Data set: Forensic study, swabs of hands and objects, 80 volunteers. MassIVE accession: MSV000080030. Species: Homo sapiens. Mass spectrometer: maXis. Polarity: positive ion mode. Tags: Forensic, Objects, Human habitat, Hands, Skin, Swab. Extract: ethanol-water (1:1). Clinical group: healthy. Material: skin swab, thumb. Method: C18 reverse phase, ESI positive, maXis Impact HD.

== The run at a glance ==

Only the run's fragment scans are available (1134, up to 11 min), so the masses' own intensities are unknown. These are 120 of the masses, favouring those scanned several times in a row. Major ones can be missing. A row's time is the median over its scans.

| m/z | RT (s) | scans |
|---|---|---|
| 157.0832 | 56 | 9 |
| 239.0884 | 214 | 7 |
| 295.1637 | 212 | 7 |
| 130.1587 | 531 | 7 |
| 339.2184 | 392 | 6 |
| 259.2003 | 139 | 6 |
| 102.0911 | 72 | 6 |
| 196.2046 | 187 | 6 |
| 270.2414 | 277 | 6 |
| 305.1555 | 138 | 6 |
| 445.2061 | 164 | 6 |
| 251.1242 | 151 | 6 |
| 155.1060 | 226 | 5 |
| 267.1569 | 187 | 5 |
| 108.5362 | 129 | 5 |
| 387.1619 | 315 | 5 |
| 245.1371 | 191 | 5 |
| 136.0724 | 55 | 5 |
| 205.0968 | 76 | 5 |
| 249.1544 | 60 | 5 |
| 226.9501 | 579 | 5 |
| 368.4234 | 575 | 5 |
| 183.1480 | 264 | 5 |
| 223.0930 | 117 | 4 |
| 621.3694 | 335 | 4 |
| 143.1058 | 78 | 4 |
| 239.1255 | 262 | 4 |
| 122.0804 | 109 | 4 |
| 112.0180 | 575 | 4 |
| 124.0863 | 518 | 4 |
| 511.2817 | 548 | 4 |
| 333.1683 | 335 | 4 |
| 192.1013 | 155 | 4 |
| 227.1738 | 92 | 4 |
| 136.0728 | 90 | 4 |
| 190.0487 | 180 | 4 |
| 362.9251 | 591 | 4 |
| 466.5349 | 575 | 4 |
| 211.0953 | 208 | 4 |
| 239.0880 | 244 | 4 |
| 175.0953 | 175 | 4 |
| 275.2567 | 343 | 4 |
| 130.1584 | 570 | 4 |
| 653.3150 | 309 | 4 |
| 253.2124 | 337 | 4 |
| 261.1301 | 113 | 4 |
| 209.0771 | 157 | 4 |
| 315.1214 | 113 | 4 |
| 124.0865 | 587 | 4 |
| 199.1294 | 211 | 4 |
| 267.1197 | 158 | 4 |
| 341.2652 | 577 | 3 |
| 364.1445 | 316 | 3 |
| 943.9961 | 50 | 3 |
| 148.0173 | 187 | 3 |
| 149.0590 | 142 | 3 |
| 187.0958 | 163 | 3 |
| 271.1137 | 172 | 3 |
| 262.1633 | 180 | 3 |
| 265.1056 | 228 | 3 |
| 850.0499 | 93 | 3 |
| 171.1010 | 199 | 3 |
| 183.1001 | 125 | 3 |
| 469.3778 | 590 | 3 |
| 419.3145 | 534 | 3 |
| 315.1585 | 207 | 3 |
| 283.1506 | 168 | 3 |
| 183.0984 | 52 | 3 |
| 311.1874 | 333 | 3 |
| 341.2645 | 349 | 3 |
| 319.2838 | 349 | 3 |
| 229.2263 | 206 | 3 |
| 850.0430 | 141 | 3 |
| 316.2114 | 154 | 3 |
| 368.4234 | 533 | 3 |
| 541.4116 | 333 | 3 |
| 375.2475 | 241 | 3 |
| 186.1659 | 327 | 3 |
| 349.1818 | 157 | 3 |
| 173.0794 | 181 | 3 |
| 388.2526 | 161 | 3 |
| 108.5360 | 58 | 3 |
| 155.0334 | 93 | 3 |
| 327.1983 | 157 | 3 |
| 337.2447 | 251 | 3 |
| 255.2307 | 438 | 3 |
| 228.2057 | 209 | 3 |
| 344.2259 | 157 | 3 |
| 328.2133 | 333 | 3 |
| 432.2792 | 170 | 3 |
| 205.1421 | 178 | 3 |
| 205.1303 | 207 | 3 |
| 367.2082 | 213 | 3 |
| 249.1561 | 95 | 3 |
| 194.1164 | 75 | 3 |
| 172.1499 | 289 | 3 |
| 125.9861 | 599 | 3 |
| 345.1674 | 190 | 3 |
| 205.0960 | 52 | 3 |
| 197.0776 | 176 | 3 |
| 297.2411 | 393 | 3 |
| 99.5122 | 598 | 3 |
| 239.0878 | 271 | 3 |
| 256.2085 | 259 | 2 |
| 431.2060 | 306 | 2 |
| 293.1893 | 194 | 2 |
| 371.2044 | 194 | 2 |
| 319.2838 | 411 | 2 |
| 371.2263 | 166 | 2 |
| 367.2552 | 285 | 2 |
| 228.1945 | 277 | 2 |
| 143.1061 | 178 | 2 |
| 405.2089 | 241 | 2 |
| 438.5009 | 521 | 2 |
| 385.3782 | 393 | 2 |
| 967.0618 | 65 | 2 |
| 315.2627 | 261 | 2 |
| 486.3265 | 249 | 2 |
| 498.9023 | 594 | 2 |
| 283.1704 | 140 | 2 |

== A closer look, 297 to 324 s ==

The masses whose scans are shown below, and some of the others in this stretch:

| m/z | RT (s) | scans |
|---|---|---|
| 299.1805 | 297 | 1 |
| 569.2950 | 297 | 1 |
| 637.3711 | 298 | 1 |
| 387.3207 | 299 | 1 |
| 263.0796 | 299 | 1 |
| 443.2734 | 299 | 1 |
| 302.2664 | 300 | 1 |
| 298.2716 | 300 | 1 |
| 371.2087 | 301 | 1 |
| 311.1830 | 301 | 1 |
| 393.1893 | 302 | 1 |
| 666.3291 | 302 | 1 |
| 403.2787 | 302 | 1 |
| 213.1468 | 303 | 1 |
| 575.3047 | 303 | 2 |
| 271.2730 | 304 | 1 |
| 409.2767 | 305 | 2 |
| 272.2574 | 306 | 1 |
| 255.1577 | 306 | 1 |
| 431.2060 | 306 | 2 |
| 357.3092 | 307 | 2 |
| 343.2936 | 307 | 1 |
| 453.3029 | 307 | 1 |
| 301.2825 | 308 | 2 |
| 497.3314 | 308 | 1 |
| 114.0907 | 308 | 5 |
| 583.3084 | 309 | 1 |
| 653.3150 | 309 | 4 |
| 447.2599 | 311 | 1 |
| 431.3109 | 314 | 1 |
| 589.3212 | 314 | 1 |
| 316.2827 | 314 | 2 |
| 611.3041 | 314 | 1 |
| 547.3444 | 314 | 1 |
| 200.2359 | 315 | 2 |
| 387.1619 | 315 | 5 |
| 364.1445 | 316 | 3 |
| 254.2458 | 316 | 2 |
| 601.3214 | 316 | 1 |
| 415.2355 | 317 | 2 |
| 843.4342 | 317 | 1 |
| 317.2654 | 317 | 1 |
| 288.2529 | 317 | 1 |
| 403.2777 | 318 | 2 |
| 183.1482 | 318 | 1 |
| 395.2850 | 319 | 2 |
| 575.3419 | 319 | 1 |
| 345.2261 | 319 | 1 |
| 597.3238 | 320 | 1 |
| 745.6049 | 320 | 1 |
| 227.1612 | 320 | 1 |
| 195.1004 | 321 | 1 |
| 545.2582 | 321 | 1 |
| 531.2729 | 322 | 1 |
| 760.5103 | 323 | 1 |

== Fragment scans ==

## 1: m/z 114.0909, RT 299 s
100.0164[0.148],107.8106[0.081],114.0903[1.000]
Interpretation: Best ion formula, uncertain: C6H12NO+. A better scan would help confirm this.

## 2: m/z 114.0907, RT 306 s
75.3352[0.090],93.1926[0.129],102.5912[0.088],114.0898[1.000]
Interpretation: The ion is C6H12NO+. A better scan would help confirm this.

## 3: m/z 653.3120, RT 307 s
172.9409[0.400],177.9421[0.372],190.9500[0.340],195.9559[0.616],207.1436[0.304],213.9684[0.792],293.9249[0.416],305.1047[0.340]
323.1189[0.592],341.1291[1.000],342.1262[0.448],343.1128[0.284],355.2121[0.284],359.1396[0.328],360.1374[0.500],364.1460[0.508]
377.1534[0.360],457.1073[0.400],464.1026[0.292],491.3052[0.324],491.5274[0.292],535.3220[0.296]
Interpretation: Formula: undetermined. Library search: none.

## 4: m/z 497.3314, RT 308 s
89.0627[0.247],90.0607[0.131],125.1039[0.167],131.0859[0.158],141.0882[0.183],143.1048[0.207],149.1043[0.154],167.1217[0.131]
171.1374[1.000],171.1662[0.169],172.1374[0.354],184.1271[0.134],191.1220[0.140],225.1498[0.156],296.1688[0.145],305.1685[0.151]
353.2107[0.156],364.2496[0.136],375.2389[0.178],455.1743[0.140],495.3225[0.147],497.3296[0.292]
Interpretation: Best ion formula, uncertain: C24H49O10+. A better scan would help confirm this. Much of the strong signal is not assigned to this ion.

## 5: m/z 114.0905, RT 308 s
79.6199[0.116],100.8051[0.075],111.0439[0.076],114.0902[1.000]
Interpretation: The ion is C6H12NO+. A better scan would help confirm this.

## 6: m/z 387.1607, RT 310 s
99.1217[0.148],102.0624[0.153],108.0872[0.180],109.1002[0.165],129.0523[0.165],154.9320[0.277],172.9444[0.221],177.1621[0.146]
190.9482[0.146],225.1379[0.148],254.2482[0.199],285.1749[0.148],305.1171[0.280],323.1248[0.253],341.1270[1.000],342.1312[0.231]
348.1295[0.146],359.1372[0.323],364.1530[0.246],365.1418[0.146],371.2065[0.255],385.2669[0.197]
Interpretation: Formula: undetermined. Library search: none.

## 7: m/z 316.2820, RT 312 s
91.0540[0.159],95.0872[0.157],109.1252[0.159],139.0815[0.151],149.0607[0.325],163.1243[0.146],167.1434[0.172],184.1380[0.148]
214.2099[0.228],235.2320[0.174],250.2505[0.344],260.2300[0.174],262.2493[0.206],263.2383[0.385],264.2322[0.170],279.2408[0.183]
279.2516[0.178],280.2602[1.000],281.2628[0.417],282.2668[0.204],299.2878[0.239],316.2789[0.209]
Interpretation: Best ion formula, uncertain: C18H38NO3+. A better scan would help confirm this. Much of the strong signal is not assigned to this ion.

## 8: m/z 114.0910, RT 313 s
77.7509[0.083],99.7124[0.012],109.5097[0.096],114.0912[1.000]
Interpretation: The ion is C6H12NO+. A better scan would help confirm this.

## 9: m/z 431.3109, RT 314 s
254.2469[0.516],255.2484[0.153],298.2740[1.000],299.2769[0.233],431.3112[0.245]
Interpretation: Tentatively CCCCCCCCCCCCCC(=O)N(CCO)CCN(CC(=O)O)CC(=O)O or a related isomer (C22H42N2O6, [M+H]+). Class: Carboxylic acids and derivatives.
Peak assignments:
  431.3112: C22H43N2O6+ (precursor)
  298.2740: C18H36NO2+
  254.2469: C16H32NO+

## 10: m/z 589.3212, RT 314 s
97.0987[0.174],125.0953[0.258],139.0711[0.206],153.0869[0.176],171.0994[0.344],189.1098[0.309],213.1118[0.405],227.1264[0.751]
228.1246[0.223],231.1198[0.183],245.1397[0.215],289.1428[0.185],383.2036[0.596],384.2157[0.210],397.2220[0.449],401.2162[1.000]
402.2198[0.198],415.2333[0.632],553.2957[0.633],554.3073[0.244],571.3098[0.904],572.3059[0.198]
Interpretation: Best ion formula, uncertain: C29H49O12+.
Peak assignments:
  571.3098: C29H47O11+ (loss of H2O)
  554.3073: C29H46O10+•
  553.2957: C29H45O10+ (loss of 2 H2O)
  415.2333: C21H35O8+
  401.2162: C20H33O8+
  397.2220: C21H33O7+
  384.2157: C20H32O7+•
  383.2036: C20H31O7+
  289.1428: C17H21O4+
  227.1264: C12H19O4+
  213.1118: C11H17O4+
  125.0953: C8H13O+

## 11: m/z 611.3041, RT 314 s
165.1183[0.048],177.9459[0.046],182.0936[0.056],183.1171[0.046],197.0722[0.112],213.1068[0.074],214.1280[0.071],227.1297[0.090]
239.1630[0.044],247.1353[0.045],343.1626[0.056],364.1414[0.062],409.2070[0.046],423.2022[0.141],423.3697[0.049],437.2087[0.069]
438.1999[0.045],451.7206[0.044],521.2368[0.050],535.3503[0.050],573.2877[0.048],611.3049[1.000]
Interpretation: The ion is C29H48NaO12+. This ion alone may not settle the call.

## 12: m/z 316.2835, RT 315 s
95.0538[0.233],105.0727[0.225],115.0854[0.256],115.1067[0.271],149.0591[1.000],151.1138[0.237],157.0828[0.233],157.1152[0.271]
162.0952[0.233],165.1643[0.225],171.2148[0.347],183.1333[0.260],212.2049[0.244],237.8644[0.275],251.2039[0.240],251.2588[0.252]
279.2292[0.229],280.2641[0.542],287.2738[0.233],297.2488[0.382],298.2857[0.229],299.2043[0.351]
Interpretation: Best ion formula, uncertain: C18H38NO3+. Much of the strong signal is not assigned to this ion.

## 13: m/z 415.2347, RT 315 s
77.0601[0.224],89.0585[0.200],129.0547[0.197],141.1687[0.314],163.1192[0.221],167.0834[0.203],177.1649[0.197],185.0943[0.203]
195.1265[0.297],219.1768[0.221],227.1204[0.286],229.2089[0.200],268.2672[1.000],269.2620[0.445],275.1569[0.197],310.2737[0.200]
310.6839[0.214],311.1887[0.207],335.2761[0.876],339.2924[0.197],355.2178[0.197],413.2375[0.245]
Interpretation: Neutral losses: SO3 to 335.2761. By mass alone: 129.0547 C6H9O3+, 89.0585 C4H9O2+, 77.0601 C3H9O2+. Possible markers: 89.0585 (polyethylene glycol unit). Formula: undetermined. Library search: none.

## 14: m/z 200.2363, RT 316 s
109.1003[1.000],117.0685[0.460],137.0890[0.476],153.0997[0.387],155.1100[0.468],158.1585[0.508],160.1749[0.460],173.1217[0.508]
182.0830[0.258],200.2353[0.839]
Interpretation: Best ion formula, uncertain: C13H30N+. A better scan would help confirm this.

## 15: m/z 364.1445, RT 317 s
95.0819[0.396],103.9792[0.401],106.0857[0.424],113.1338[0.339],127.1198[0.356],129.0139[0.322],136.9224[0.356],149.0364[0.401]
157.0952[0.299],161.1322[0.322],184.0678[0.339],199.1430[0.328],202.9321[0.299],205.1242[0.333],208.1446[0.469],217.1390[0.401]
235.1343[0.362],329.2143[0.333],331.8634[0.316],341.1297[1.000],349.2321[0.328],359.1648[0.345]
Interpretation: By mass alone: 161.1322 C12H17+, 106.0857 C4H12NO2+. Formula: undetermined. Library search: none.

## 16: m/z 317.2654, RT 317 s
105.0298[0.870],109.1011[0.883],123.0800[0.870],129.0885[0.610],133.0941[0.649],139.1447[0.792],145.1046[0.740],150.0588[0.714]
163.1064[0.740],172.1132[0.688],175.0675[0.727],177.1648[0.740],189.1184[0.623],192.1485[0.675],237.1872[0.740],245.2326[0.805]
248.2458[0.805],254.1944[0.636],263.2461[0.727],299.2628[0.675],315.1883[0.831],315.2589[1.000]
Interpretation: By mass alone: 109.1011 C8H13+. Formula: undetermined. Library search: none.

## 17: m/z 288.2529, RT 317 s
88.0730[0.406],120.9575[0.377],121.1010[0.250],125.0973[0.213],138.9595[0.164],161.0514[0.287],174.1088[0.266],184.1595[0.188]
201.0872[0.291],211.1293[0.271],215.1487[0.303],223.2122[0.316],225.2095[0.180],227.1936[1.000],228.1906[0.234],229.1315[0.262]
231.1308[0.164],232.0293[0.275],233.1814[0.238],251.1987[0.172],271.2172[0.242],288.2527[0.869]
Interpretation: Best ion formula, uncertain: C16H34NO3+. Much of the strong signal is not assigned to this ion.

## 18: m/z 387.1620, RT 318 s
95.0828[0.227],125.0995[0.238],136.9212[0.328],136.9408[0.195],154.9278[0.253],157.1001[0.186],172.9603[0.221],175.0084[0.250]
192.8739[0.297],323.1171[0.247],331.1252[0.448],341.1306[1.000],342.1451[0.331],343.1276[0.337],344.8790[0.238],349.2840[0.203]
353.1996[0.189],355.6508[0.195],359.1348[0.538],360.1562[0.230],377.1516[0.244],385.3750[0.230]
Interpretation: By mass alone: 157.1001 C12H13+. Formula: undetermined. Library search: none.

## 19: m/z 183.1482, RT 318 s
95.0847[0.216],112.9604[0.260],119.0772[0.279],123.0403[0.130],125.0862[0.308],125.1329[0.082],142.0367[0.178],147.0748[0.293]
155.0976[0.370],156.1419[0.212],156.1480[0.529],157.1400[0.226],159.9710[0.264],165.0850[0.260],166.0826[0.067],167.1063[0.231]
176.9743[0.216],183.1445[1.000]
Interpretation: By mass alone: 125.1329 C9H17+, 95.0847 C7H11+. Formula: undetermined. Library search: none.

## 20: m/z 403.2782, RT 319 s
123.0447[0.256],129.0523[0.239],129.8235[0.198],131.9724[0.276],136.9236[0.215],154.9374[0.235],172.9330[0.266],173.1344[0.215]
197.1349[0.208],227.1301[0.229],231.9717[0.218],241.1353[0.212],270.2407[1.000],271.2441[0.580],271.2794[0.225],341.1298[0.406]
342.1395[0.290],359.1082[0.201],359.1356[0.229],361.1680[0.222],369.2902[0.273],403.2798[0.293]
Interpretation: Neutral losses: H2S to 369.2902. By mass alone: 123.0447 C7H7O2+. Formula: undetermined. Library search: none.

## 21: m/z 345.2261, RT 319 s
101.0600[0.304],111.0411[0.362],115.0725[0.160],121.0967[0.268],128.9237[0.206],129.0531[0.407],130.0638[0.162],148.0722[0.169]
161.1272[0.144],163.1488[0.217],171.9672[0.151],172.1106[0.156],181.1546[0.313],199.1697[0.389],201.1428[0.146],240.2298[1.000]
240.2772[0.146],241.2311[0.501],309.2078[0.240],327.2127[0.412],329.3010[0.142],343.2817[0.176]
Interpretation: The ion is C18H33O6+. A better scan would help confirm this. Much of the strong signal is not assigned to this ion.

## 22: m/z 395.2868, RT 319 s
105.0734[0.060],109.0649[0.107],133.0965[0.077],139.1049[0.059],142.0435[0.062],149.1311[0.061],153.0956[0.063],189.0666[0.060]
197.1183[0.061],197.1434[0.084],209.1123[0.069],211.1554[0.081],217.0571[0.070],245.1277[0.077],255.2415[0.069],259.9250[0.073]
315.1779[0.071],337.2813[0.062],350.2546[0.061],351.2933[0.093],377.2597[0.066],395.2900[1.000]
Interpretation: Best ion formula, uncertain: C20H40N2NaO4+. This ion alone may not settle the call.

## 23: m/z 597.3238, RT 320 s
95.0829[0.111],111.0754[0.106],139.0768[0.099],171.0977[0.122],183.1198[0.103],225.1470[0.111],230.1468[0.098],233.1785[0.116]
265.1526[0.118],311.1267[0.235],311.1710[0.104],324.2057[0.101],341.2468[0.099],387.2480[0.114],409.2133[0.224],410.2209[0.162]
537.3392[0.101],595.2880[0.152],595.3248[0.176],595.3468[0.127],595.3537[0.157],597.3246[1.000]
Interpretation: The ion is C29H50NaO11+. This ion alone may not settle the call.

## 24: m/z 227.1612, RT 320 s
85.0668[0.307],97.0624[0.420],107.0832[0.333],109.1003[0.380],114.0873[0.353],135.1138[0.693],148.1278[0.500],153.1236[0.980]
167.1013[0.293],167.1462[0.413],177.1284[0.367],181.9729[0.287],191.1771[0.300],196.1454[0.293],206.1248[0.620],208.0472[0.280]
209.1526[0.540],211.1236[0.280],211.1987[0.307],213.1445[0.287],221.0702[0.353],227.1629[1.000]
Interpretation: Formula: undetermined. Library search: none.

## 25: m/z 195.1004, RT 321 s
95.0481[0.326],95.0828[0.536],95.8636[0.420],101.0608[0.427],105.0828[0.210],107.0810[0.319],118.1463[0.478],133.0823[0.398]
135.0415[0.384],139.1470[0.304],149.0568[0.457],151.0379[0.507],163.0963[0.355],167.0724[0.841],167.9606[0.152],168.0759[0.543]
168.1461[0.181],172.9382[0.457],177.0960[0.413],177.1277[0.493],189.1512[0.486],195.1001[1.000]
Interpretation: The ion is C11H15O3+. A better scan would help confirm this. Much of the strong signal is not assigned to this ion.

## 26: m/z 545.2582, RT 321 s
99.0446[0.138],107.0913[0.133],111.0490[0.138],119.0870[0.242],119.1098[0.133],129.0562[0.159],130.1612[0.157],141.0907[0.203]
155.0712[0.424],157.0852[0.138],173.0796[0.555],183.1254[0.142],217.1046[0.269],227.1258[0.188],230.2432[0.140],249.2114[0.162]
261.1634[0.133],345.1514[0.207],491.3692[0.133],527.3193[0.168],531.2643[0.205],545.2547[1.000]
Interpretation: By mass alone: 99.0446 C5H7O2+. Formula: undetermined. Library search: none.

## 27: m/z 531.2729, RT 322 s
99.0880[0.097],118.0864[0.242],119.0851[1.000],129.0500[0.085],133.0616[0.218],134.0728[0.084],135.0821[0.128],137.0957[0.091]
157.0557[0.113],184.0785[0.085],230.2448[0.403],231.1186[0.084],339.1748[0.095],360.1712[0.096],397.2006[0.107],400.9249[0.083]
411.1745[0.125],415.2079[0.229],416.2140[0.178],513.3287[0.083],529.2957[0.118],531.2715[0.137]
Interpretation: By mass alone: 119.0851 C9H11+, 118.0864 C5H12NO2+. Formula: undetermined. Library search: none.

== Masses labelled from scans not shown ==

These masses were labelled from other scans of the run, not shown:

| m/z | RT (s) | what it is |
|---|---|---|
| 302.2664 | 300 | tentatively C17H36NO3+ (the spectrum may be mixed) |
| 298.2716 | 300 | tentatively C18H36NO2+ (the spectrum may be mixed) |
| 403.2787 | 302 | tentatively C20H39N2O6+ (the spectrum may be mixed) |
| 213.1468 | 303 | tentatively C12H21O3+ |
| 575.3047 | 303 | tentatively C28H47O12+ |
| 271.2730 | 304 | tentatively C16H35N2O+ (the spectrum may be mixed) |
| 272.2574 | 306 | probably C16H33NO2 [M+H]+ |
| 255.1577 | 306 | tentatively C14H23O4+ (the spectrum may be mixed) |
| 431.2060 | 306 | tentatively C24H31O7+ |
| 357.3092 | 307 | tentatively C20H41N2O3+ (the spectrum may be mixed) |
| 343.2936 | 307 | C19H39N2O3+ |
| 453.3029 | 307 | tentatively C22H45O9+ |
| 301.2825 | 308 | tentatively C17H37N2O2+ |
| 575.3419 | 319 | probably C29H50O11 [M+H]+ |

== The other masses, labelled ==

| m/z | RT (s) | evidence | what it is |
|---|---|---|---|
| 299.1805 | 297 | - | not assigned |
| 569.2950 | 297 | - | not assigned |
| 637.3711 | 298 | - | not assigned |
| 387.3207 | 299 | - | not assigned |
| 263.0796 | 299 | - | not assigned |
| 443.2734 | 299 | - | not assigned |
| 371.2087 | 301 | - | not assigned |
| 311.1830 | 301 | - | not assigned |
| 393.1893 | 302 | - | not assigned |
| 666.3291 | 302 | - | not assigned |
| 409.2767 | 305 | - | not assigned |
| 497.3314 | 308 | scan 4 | tentatively C24H49O10+ (the spectrum may be mixed) |
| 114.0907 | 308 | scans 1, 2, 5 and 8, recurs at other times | tentatively C6H12NO+ (perhaps background, or a peak's tail) |
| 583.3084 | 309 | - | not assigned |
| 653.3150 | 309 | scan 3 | not assigned |
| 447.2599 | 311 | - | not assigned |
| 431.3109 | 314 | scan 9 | tentatively CCCCCCCCCCCCCC(=O)N(CCO)CCN(CC(=O)O)CC(=O)O or an isomer, C22H42N2O6 [M+H]+, usually a lab contaminant |
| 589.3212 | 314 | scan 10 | tentatively C29H49O12+ |
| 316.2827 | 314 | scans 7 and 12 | tentatively C18H38NO3+ (the spectrum may be mixed) |
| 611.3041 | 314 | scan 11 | probably C29H48NaO12+ |
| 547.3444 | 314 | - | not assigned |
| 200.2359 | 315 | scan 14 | tentatively C13H30N+ |
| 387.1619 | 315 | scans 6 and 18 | not assigned |
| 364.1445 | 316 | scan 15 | not assigned |
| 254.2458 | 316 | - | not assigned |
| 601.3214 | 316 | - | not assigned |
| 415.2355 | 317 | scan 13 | not assigned |
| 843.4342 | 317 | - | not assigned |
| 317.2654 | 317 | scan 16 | not assigned |
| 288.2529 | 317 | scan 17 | tentatively C16H34NO3+ (the spectrum may be mixed) |
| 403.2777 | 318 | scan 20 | not assigned |
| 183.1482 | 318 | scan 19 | not assigned |
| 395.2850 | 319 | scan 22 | tentatively C20H40N2NaO4+ |
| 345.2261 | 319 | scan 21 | probably C18H33O6+ (the spectrum may be mixed) |
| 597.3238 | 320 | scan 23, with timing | probably [M+Na]+ of the molecule that gives 575.3419 (C29H50O11) |
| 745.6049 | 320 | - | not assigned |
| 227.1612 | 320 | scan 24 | not assigned |
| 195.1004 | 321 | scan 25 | probably C11H15O3+ (the spectrum may be mixed) |
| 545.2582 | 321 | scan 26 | not assigned |
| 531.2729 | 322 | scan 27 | not assigned |
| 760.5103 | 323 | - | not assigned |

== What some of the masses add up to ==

- At 319 s, 2 masses probably come from one molecule, C29H50O11: 575.3419 [M+H]+ and 597.3238 [M+Na]+.